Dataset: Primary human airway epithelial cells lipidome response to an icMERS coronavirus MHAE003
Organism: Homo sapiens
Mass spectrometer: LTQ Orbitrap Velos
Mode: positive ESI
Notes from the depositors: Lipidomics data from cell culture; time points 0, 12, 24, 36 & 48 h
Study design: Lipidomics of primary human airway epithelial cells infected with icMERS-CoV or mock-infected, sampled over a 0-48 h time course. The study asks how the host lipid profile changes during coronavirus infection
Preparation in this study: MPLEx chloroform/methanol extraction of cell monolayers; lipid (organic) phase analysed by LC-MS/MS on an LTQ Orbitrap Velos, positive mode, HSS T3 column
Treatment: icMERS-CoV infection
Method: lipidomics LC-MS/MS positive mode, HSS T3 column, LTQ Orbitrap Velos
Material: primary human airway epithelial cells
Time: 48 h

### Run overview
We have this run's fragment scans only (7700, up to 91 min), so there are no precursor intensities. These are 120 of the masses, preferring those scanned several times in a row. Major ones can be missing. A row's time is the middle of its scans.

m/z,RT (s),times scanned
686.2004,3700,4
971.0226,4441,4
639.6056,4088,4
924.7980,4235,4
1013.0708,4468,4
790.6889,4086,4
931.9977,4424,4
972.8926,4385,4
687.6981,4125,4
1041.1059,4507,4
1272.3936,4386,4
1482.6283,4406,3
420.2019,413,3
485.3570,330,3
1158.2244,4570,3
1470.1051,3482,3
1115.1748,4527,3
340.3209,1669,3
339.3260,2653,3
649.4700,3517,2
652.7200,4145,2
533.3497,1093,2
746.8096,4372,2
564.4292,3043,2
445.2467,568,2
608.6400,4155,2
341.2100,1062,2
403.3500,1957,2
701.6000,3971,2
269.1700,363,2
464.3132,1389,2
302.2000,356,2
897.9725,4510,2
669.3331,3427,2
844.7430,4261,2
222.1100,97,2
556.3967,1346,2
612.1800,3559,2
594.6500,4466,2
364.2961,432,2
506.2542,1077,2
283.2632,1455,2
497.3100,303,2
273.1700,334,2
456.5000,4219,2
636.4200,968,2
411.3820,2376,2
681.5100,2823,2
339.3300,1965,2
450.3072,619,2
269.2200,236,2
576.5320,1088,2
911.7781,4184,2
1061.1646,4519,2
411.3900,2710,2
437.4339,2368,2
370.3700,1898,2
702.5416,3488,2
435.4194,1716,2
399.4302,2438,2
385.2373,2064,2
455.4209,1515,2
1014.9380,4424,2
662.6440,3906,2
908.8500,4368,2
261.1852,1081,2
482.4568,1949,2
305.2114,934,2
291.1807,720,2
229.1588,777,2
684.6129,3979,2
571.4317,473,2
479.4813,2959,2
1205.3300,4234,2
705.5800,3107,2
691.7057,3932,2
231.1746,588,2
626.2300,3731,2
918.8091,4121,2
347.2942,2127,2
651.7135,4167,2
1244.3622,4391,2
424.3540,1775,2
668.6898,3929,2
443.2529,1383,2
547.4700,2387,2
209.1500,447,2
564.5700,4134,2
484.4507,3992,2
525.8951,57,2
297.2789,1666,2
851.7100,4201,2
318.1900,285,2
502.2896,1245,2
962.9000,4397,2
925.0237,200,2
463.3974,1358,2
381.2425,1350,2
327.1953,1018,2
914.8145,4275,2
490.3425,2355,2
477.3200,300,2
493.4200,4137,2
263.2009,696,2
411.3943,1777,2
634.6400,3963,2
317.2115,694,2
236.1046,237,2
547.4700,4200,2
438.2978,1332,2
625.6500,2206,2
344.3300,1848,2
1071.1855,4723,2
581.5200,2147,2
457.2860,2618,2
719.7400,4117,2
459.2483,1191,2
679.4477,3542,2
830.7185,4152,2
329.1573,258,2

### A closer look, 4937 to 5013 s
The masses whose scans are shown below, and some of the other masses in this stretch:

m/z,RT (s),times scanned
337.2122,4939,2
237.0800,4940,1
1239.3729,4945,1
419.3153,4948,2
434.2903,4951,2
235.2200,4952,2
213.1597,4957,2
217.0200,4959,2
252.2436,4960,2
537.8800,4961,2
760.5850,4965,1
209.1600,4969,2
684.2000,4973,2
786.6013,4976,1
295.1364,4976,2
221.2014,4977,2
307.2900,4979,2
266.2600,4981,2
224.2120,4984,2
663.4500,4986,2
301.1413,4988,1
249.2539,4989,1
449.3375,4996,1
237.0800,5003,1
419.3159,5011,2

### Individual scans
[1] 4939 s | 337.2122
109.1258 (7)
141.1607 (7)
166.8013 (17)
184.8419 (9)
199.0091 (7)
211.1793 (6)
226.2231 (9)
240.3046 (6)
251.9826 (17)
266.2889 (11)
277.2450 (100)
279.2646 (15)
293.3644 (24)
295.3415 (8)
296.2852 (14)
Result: Tentative composition C18H29N2O4+. Much of the strong signal is not assigned to this ion.

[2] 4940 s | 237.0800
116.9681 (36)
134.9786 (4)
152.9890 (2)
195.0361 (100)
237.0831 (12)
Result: Reads as inorganic or metal-containing ion.

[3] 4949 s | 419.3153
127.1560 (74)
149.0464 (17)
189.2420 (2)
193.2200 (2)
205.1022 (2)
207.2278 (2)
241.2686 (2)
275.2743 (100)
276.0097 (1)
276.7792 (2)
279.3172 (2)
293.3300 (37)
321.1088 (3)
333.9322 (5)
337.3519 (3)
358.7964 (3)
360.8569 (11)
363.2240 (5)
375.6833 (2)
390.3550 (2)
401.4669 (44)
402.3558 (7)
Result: Tentative composition C26H43O4+. Much of the strong signal is not assigned to this ion.

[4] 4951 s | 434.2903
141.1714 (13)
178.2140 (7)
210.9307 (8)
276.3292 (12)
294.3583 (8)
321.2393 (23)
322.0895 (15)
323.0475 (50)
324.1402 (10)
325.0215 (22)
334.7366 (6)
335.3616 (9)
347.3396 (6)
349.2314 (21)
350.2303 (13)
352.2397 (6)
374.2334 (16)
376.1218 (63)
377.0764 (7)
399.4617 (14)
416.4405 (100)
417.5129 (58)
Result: Tentative composition C25H40NO5+. Much of the strong signal is not assigned to this ion.

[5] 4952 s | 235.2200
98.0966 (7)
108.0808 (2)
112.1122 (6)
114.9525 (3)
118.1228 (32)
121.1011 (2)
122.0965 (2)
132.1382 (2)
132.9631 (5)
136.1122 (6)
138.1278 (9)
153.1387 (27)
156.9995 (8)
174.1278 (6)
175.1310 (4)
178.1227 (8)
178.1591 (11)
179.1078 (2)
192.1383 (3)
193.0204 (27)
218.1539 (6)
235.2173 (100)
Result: Unassigned.

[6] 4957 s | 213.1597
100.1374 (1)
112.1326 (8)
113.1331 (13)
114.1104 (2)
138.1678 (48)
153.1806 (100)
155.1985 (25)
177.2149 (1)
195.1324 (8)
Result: Ion formula C11H21N2O2+; adduct and structure open. A better scan would help confirm this. Much of the strong signal is not assigned to this ion.

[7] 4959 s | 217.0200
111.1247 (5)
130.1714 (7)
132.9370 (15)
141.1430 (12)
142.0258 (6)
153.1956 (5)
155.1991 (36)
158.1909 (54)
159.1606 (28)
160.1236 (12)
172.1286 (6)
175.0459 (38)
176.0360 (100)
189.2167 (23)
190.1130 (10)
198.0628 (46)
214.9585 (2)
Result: Unknown.

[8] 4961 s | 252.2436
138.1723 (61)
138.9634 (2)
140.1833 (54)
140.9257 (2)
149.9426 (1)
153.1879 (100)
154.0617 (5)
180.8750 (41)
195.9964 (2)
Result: Ion formula C15H30N3+; adduct and structure open. A better scan would help confirm this. Much of the strong signal is not assigned to this ion.

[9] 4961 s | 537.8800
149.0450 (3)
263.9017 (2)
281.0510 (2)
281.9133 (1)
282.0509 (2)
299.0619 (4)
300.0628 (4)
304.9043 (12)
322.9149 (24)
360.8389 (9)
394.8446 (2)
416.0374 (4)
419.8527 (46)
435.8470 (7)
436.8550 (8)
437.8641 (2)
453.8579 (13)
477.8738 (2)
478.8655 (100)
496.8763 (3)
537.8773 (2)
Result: Reads as inorganic or metal-containing ion.

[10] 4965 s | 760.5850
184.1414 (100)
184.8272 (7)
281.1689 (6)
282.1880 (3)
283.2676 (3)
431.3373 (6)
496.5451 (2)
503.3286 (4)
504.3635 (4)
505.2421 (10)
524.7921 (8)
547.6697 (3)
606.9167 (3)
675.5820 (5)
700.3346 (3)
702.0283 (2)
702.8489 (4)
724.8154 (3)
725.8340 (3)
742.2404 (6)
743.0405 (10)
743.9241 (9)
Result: Tentative composition C42H83NO8P+. A better scan would help confirm this. Much of the strong signal is not assigned to this ion.

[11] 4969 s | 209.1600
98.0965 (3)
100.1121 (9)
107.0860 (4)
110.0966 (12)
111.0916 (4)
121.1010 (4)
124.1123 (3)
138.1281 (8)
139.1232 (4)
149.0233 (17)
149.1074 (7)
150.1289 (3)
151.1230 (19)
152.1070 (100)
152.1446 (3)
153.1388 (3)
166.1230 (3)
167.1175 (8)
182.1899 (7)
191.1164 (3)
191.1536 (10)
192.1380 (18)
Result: No annotation.

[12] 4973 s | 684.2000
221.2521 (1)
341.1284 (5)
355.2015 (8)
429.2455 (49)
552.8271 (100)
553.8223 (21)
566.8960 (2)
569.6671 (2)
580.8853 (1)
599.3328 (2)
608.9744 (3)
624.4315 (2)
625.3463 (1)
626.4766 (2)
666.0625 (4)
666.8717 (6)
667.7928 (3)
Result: Reads as siloxane background ion. A better scan would help confirm this.

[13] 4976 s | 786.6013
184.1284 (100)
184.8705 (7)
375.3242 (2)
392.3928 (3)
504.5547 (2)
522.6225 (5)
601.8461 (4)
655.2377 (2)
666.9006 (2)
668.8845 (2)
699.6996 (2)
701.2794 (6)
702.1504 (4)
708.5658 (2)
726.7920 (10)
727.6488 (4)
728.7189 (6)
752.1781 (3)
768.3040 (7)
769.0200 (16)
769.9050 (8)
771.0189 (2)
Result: Tentative composition C44H85NO8P+. Much of the strong signal is not assigned to this ion.

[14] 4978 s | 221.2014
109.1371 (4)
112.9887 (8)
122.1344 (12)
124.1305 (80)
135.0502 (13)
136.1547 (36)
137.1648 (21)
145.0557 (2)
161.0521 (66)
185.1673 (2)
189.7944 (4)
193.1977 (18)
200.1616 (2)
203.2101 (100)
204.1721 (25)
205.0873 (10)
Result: Tentative composition C14H25N2+. A better scan would help confirm this. Much of the strong signal is not assigned to this ion.

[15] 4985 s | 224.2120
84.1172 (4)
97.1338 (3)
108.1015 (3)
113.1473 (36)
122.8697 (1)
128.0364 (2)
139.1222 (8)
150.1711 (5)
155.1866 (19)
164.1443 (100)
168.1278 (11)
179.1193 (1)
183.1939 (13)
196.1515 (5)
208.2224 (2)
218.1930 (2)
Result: Ion C13H26N3+, likely [M+H]+ of C13H25N3; structure open. A better scan would help confirm this.
Fragment ions: m/z 139.1222 C8H15N2+ loss of C5H11N; m/z 164.1443 C11H18N+ loss of C2H8N2

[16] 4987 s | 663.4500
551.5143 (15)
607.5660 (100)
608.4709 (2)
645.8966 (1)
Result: Ion formula C42H64O4P+; adduct and structure open. A better scan would help confirm this. Much of the strong signal is not assigned to this ion.

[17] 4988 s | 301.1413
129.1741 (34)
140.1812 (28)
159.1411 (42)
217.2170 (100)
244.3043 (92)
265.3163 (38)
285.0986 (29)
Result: Tentative composition C16H22NaO4+.

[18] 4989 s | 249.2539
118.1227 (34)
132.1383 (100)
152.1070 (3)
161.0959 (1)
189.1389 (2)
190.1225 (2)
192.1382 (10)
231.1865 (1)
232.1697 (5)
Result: By mass alone: 132.1383 C7H18NO+, 118.1227 C6H16NO+.

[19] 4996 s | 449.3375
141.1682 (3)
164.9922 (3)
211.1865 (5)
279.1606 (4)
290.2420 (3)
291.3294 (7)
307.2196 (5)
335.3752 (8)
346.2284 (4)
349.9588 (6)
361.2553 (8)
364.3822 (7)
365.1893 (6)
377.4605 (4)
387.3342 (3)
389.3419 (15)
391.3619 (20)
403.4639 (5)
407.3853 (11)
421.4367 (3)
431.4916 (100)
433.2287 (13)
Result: Tentative composition C26H45N2O4+. A better scan would help confirm this.

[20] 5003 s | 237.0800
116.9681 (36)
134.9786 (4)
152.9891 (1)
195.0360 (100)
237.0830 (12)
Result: Reads as inorganic or metal-containing ion.

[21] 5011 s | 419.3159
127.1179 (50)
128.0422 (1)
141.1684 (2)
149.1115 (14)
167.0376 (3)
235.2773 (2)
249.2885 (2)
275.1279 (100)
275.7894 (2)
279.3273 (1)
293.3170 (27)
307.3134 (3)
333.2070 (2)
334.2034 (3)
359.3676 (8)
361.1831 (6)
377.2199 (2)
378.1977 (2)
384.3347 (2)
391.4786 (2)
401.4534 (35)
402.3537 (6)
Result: Tentative composition C26H43O4+. A better scan would help confirm this. Much of the strong signal is not assigned to this ion.

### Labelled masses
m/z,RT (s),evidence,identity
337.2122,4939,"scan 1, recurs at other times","tentatively C18H29N2O4+ (the spectrum may be mixed) (perhaps background, or a peak's tail)"
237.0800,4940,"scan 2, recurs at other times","probably an inorganic or metal-containing ion (perhaps background, or a peak's tail)"
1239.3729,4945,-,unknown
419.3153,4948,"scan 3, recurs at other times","tentatively C26H43O4+ (the spectrum may be mixed) (perhaps background, or a peak's tail)"
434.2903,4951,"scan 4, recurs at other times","tentatively C25H40NO5+ (the spectrum may be mixed) (perhaps background, or a peak's tail)"
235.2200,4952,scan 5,unknown
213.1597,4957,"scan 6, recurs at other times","probably C11H21N2O2+ (the spectrum may be mixed) (perhaps background, or a peak's tail)"
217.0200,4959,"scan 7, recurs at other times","unknown (perhaps background, or a peak's tail)"
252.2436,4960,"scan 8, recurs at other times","probably C15H30N3+ (the spectrum may be mixed) (perhaps background, or a peak's tail)"
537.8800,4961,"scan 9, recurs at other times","probably an inorganic or metal-containing ion (perhaps background, or a peak's tail)"
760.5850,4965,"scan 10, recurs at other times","tentatively C42H83NO8P+ (the spectrum may be mixed) (perhaps background, or a peak's tail)"
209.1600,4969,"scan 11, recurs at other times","unknown (perhaps background, or a peak's tail)"
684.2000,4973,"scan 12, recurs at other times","probably a siloxane background ion (perhaps background, or a peak's tail)"
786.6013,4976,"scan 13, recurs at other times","tentatively C44H85NO8P+ (the spectrum may be mixed) (perhaps background, or a peak's tail)"
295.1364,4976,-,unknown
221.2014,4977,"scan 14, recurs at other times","tentatively C14H25N2+ (the spectrum may be mixed) (perhaps background, or a peak's tail)"
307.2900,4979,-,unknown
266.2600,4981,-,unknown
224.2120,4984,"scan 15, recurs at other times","probably C13H25N3 [M+H]+ (perhaps background, or a peak's tail)"
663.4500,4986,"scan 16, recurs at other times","probably C42H64O4P+ (the spectrum may be mixed) (perhaps background, or a peak's tail)"
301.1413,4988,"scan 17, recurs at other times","tentatively C16H22NaO4+ (perhaps background, or a peak's tail)"
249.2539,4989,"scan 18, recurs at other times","unknown (perhaps background, or a peak's tail)"
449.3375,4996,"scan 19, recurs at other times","tentatively C26H45N2O4+ (perhaps background, or a peak's tail)"
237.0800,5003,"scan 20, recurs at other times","probably an inorganic or metal-containing ion (perhaps background, or a peak's tail)"
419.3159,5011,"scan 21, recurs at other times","tentatively C26H43O4+ (the spectrum may be mixed) (perhaps background, or a peak's tail)"